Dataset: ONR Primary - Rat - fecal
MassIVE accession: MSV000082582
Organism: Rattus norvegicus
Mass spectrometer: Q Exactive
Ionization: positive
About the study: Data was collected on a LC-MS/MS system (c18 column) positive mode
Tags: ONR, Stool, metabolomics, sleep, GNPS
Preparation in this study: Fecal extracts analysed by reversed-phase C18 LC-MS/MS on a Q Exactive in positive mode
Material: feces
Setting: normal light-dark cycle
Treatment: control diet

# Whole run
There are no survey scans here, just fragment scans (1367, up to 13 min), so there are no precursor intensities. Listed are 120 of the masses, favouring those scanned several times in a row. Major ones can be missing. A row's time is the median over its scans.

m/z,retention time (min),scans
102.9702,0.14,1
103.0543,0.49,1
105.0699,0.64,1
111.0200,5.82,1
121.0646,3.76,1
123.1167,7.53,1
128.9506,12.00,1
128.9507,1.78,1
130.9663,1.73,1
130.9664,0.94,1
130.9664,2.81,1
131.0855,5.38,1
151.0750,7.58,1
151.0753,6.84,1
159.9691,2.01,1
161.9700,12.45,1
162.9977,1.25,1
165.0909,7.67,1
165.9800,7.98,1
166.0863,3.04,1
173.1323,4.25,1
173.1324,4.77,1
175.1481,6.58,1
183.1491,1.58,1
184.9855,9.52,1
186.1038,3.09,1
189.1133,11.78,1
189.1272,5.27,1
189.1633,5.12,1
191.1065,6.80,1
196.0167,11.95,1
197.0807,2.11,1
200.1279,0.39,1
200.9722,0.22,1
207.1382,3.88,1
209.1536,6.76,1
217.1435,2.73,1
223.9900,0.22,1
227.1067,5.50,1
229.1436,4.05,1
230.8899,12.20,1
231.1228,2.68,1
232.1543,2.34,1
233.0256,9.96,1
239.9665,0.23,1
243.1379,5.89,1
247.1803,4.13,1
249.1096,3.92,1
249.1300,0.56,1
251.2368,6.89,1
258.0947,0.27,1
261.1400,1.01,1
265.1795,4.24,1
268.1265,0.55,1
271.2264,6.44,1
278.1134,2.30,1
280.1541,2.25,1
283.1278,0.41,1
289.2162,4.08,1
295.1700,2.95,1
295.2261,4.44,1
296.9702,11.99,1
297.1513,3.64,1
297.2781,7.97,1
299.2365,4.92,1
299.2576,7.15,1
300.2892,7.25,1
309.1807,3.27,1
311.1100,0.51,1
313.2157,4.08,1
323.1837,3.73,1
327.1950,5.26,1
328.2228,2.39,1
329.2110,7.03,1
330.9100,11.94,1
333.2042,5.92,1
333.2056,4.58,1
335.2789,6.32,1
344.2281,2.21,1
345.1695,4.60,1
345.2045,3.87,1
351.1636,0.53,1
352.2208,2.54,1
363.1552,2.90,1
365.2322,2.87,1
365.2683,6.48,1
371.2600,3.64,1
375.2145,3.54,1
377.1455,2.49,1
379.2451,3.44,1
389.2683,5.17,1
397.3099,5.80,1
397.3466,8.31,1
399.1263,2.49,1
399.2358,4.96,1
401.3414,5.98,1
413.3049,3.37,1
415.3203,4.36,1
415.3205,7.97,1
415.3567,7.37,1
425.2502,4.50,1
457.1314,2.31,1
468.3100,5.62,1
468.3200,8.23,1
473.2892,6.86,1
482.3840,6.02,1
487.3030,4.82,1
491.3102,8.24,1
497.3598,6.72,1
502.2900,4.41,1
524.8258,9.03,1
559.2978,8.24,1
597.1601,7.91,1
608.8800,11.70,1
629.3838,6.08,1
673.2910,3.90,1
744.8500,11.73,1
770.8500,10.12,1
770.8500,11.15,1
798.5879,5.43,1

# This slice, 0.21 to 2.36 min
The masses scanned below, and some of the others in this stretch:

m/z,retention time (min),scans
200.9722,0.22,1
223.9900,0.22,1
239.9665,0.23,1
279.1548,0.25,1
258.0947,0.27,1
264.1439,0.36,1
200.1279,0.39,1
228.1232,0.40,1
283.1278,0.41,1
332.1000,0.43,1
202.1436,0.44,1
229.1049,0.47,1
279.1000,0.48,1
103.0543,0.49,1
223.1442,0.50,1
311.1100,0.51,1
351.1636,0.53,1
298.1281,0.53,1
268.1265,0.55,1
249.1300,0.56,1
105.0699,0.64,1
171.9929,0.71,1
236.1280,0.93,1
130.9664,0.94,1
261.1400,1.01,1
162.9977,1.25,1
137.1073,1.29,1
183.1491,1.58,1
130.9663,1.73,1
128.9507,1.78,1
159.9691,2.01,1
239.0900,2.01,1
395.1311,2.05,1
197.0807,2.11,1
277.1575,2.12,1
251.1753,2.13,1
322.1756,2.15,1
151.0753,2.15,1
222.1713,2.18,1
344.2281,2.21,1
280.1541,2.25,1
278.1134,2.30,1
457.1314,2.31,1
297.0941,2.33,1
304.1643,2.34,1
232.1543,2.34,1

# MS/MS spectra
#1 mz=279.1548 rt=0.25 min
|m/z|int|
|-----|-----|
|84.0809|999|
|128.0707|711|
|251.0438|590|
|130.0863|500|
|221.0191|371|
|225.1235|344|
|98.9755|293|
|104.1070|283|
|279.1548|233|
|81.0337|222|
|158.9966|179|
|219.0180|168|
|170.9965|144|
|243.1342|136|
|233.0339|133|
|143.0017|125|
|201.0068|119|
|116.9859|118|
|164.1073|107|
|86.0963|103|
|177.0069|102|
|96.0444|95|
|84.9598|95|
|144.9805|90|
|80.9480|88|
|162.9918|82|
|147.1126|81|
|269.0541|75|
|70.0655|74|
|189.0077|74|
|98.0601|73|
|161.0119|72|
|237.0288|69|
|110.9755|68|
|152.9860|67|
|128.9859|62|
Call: Likely formula C11H22N2O6 ([M+H]+, ion C11H23N2O6+).
Candidates for C11H22N2O6 [M+H]+, with the chance of each: 48% NC(CCCCNCC(=O)C(O)C(O)CO)C(=O)O; 7% NC(CCCCNCC1(O)OCC(O)C1O)C(=O)O; 45% other
Assigned peaks: m/z 70.0655 C4H8N+; m/z 81.0337 C5H5O+; m/z 84.0809 C5H10N+; m/z 86.0963 C5H12N+; m/z 96.0444 C5H6NO+; m/z 98.0601 C5H8NO+; m/z 104.1070 C5H14NO+; m/z 128.0707 C6H10NO2+; m/z 130.0863 C6H12NO2+; m/z 147.1126 C6H15N2O2+; m/z 164.1073 C10H14NO+; m/z 225.1235 C11H17N2O3+ (loss of 3 H2O); m/z 243.1342 C11H19N2O4+ (loss of 2 H2O); m/z 279.1548 C11H23N2O6+ precursor

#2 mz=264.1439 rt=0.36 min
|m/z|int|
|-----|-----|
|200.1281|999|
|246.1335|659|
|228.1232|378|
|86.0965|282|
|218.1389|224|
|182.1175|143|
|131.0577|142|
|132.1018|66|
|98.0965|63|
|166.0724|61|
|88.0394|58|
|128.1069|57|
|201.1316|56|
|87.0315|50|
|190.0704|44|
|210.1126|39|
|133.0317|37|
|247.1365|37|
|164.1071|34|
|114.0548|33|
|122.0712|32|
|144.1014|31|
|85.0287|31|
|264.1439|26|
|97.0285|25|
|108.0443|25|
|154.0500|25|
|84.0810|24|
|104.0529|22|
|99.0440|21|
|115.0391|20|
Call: Level 3: related to the [M+H]+ ion of a known compound, CC(C)(C)C(N)C(=O)OCC(=O)C(O)C(O)C(O)CO, with -CH2O (-30.0106 Da). Ion C11H22NO6+, neutral C11H21NO6. Treat the relationship as a lead only.
Assigned peaks: m/z 84.0810 C5H10N+; m/z 85.0287 C4H5O2+; m/z 86.0965 C5H12N+; m/z 97.0285 C5H5O2+; m/z 98.0965 C6H12N+; m/z 128.1069 C7H14NO+; m/z 132.1018 C6H14NO2+; m/z 144.1014 C7H14NO2+; m/z 164.1071 C10H14NO+; m/z 182.1175 C10H16NO2+; m/z 200.1281 C10H18NO3+ (loss of CH2O2 + H2O); m/z 210.1126 C11H16NO3+ (loss of 3 H2O); m/z 218.1389 C10H20NO4+ (loss of CH2O2); m/z 228.1232 C11H18NO4+ (loss of 2 H2O); m/z 246.1335 C11H20NO5+ (loss of H2O); m/z 264.1439 C11H22NO6+ precursor

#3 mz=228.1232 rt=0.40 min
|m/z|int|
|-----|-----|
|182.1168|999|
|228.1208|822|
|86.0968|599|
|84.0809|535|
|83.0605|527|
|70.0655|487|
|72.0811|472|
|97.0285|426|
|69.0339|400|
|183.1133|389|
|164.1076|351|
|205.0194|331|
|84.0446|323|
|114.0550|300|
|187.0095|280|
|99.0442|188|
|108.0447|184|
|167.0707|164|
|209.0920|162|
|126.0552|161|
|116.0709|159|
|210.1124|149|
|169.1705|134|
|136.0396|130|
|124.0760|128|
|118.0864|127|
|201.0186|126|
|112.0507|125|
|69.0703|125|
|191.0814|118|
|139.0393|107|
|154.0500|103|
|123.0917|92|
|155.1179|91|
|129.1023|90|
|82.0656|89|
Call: Appears at about the same time as scan 2, and together they fit one molecule, C11H21NO6, as [M+H]+ there and [M+H-2H2O]+ here. From this scan alone: Neutral losses: H2O to 210.1124, CH2O2 + H2O to 164.1076. Small ions: 164.1076 C10H14NO+, 155.1179 C8H15N2O+, 154.0500 C7H8NO3+, 139.0393 C7H7O3+, 126.0552 C6H8NO2+, 124.0760 C7H10NO+, 123.0917 C7H11N2+, 118.0864 C5H12NO2+, 116.0709 C5H10NO2+, 114.0550 C5H8NO2+, 108.0447 C6H6NO+, 99.0442 C5H7O2+, 97.0285 C5H5O2+, 86.0968 C5H12N+, 84.0809 C5H10N+, 84.0446 C4H6NO+, 83.0605 C4H7N2+, 82.0656 C5H8N+, 72.0811 C4H10N+, 70.0655 C4H8N+, 69.0703 C5H9+, 69.0339 C4H5O+. Possible markers: 86.0968 (leucine or isoleucine immonium), 84.0809 (lysine or pipecolate immonium), 84.0446 (glutamate or glutamine fragment). No formula scored well. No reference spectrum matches.

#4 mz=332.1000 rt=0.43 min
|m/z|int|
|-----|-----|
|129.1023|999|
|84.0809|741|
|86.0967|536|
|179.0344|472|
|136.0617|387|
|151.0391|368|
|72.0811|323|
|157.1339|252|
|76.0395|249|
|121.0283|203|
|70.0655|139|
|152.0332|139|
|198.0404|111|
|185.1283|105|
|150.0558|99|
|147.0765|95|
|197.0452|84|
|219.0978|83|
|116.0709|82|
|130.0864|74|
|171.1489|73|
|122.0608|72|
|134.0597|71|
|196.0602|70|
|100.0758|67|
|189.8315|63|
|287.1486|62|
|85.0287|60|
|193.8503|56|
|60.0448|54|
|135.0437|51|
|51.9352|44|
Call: Small ions: 157.1339 C8H17N2O+, 147.0765 C5H11N2O3+, 136.0617 C5H6N5+, 130.0864 C6H12NO2+, 129.1023 C6H13N2O+, 122.0608 C7H8NO+, 116.0709 C5H10NO2+, 100.0758 C5H10NO+, 86.0967 C5H12N+, 85.0287 C4H5O2+, 84.0809 C5H10N+, 76.0395 C2H6NO2+, 72.0811 C4H10N+, 70.0655 C4H8N+, 60.0448 C2H6NO+. Possible markers: 136.0617 (protonated adenine), 86.0967 (leucine or isoleucine immonium), 84.0809 (lysine or pipecolate immonium). No formula scored well. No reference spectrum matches.

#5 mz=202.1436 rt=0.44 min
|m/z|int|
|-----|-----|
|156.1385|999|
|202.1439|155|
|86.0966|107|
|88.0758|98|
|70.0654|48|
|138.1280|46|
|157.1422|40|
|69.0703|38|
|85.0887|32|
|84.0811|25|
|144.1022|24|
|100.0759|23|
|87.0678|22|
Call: Likely formula C10H19NO3 ([M+H]+, ion C10H20NO3+). Likely class: Carboxylic acids and derivatives.
Candidates for C10H19NO3 [M+H]+, with the chance of each: 8% CC(=O)C(C)NC(CC(C)C)C(=O)O (in silico); 7% CCC(C)C(NC(C)C(C)=O)C(=O)O (in silico); 85% other
Assigned peaks: m/z 70.0654 C4H8N+; m/z 86.0966 C5H12N+; m/z 88.0758 C4H10NO+; m/z 138.1280 C9H16N+ (loss of CH2O2 + H2O); m/z 156.1385 C9H18NO+ (loss of CH2O2); m/z 202.1439 C10H20NO3+ precursor

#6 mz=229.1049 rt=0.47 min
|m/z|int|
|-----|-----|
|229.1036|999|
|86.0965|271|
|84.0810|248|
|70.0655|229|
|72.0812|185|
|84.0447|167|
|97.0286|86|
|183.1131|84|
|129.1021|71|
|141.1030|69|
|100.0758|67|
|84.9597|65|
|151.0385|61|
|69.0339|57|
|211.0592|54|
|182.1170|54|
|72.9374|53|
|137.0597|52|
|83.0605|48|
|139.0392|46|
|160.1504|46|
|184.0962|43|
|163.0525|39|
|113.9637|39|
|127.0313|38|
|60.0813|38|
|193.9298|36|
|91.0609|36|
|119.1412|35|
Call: Small ions: 100.0758 C5H10NO+, 86.0965 C5H12N+, 84.0810 C5H10N+, 84.0447 C4H6NO+, 83.0605 C4H7N2+, 72.0812 C4H10N+, 70.0655 C4H8N+, 60.0813 C3H10N+. Possible markers: 86.0965 (leucine or isoleucine immonium), 84.0810 (lysine or pipecolate immonium), 84.0447 (glutamate or glutamine fragment). No formula scored well. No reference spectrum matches.

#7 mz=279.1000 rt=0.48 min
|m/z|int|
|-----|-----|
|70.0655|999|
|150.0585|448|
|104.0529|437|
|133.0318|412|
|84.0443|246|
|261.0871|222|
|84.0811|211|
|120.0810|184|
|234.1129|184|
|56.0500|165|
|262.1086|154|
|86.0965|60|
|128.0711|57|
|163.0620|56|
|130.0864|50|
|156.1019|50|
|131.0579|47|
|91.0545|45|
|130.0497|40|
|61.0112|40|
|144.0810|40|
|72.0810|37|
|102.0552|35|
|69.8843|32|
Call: [M+H]+ of C10H18N2O5S; probably gamma-Glutamylmethionine, CSCCC(NC(=O)CCC(N)C(=O)O)C(=O)O or a near isomer. Likely class: Carboxylic acids and derivatives.
Candidates for C10H18N2O5S [M+H]+, with the chance of each: 27% gamma-Glutamylmethionine, CSCCC(NC(=O)CCC(N)C(=O)O)C(=O)O; 73% other
Assigned peaks: m/z 56.0500 C3H6N+; m/z 70.0655 C4H8N+; m/z 84.0443 C4H6NO+; m/z 84.0811 C5H10N+; m/z 86.0965 C5H12N+; m/z 91.0545 C7H7+; m/z 104.0529 C4H10NS+; m/z 120.0810 C8H10N+; m/z 128.0711 C6H10NO2+; m/z 130.0497 C5H8NO3+; m/z 130.0864 C6H12NO2+; m/z 133.0318 C5H9O2S+; m/z 150.0585 C5H12NO2S+; m/z 156.1019 C8H14NO2+

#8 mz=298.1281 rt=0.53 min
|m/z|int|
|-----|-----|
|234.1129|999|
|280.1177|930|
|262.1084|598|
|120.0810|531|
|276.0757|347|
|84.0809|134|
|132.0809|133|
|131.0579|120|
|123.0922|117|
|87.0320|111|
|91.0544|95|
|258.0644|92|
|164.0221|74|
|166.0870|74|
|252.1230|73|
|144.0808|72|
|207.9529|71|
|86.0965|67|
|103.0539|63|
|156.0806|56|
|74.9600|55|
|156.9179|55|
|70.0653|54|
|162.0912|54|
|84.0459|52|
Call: Likely formula C14H19NO6 ([M+H]+, ion C14H20NO6+). Likely class: Carboxylic acids and derivatives.
Candidates for C14H19NO6 [M+H]+, with the chance of each: 9% O=C(O)C(Cc1ccccc1)NCC(=O)C(O)C(O)CO; 6% O=C(O)C(Cc1ccccc1)NCC1(O)OCC(O)C1O; 85% other
Assigned peaks: m/z 70.0653 C4H8N+; m/z 84.0809 C5H10N+; m/z 86.0965 C5H12N+; m/z 91.0544 C7H7+; m/z 103.0539 C8H7+; m/z 120.0810 C8H10N+; m/z 132.0809 C9H10N+; m/z 144.0808 C10H10N+; m/z 156.0806 C11H10N+; m/z 162.0912 C10H12NO+; m/z 166.0870 C9H12NO2+; m/z 234.1129 C13H16NO3+ (loss of CH2O2 + H2O); m/z 252.1230 C13H18NO4+ (loss of CH2O2); m/z 262.1084 C14H16NO4+ (loss of 2 H2O); m/z 280.1177 C14H18NO5+ (loss of H2O)

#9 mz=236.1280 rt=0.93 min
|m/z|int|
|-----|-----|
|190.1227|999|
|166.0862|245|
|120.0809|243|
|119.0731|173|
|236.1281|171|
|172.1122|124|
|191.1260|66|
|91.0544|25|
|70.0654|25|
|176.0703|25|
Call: Likely formula C13H17NO3 ([M+H]+, ion C13H18NO3+). Likely class: Carboxylic acids and derivatives.
Candidates for C13H17NO3 [M+H]+, with the chance of each: 19% CC(=O)C(C)NC(Cc1ccccc1)C(=O)O (in silico); 81% other
Assigned peaks: m/z 119.0731 C8H9N+•; m/z 120.0809 C8H10N+; m/z 166.0862 C9H12NO2+ (loss of C4H6O); m/z 172.1122 C12H14N+ (loss of CH2O2 + H2O); m/z 190.1227 C12H16NO+ (loss of CH2O2); m/z 236.1281 C13H18NO3+ precursor

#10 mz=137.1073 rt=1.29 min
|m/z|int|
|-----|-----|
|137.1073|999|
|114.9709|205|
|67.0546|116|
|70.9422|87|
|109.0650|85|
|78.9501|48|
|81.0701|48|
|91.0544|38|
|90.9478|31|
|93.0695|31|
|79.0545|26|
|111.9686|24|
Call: The ion is C8H13N2+. May be an in-source fragment.

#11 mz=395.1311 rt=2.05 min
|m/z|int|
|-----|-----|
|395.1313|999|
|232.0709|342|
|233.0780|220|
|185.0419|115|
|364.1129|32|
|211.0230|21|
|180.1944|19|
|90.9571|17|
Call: Syringin, COc1cc(C=CCO)cc(OC)c1OC1OC(CO)C(O)C(O)C1O or a close isomer (C17H24O9, [M+Na]+).
Assigned peaks: m/z 185.0419 C6H10NaO5+; m/z 211.0230 C9H7O6+; m/z 232.0709 C11H13NaO4+•; m/z 233.0780 C11H14NaO4+; m/z 395.1313 C17H24NaO9+ precursor

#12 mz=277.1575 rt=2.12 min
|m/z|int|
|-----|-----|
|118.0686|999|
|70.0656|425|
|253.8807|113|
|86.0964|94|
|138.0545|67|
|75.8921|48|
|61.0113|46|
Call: Likely formula C12H24N2O3S ([M+H]+, ion C12H25N2O3S+). Likely class: Carboxylic acids and derivatives.
Assigned peaks: m/z 61.0113 C2H5S+; m/z 70.0656 C4H8N+; m/z 86.0964 C5H12N+; m/z 118.0686 C5H12NS+; m/z 138.0545 C7H8NO2+

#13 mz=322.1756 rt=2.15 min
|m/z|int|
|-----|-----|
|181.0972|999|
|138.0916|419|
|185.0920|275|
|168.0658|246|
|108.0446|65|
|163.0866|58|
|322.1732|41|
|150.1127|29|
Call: Ion C16H24N3O4+; neutral C16H23N3O4, RDBE 7; structure open.
Assigned peaks: m/z 108.0446 C6H6NO+; m/z 138.0916 C8H12NO+; m/z 163.0866 C9H11N2O+; m/z 168.0658 C8H10NO3+; m/z 181.0972 C9H13N2O2+; m/z 185.0920 C8H13N2O3+; m/z 322.1732 C16H24N3O4+ precursor

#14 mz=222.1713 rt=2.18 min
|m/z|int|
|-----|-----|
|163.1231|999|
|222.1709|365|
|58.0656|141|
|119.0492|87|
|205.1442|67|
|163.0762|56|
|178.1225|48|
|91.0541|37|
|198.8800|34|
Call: Likely formula C11H19N5 ([M+H]+, ion C11H20N5+).
Assigned peaks: m/z 58.0656 C3H8N+; m/z 163.1231 C10H15N2+ (loss of CH5N3); m/z 205.1442 C11H17N4+ (loss of NH3); m/z 222.1709 C11H20N5+ precursor

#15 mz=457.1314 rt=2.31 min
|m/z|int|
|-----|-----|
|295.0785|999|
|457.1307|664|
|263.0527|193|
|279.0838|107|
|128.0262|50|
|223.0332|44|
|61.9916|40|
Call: Likely formula C18H26O12 ([M+Na]+, ion C18H26NaO12+). Likely class: Prenol lipids.
Candidates for C18H26O12 [M+Na]+, with the chance of each: 40% COC(=O)CC1C(C(=O)OC)=COC(OC2OC(CO)C(O)C(O)C2O)C1=CCO; 60% other
Assigned peaks: m/z 263.0527 C11H12NaO6+; m/z 279.0838 C12H16NaO6+; m/z 295.0785 C12H16NaO7+; m/z 457.1307 C18H26NaO12+ precursor

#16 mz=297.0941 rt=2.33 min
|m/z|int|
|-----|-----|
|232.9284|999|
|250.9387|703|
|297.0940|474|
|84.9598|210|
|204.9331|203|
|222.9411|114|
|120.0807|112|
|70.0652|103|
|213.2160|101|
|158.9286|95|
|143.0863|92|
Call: Likely inorganic or metal-containing ion.

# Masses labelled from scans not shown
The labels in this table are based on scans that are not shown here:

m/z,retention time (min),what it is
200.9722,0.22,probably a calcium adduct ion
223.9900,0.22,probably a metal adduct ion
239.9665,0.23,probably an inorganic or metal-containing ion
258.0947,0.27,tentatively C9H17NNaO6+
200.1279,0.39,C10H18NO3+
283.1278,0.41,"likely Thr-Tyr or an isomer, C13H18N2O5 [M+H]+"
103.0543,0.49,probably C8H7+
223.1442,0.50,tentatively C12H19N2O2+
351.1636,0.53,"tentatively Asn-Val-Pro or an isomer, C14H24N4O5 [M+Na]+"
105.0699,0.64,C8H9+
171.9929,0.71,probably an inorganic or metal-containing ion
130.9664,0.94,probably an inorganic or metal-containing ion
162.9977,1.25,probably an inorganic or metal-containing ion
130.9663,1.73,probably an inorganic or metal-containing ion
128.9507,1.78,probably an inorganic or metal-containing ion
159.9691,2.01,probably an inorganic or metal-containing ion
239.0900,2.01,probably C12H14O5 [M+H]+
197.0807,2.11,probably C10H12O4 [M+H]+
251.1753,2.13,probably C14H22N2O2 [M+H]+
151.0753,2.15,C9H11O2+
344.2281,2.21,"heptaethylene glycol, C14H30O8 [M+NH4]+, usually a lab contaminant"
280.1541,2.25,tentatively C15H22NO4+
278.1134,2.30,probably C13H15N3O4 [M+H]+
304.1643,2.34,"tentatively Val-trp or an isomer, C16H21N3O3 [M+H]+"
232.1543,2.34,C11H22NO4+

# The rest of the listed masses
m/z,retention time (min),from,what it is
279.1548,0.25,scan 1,probably C11H22N2O6 [M+H]+
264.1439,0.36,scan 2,probably C11H21NO6 [M+H]+
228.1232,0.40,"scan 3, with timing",probably [M+H-2H2O]+ of the molecule that gives 264.1439 (C11H21NO6)
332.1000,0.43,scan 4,no label
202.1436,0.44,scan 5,probably C10H19NO3 [M+H]+
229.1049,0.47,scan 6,no label
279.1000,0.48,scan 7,"likely gamma-Glutamylmethionine or an isomer, C10H18N2O5S [M+H]+"
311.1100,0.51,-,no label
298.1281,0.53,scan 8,probably C14H19NO6 [M+H]+
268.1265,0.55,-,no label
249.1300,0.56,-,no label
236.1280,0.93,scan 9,probably C13H17NO3 [M+H]+
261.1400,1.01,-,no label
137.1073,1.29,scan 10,probably C8H13N2+
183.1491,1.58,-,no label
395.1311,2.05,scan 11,"Syringin or an isomer, C17H24O9 [M+Na]+"
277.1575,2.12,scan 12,probably C12H24N2O3S [M+H]+
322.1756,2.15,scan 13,C16H24N3O4+
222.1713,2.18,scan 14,probably C11H19N5 [M+H]+
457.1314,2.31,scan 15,probably C18H26O12 [M+Na]+
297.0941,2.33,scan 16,probably an inorganic or metal-containing ion

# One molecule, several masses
- At 0.36 min, 2 masses probably come from one molecule, C11H21NO6: 264.1439 [M+H]+ and 228.1232 [M+H-2H2O]+.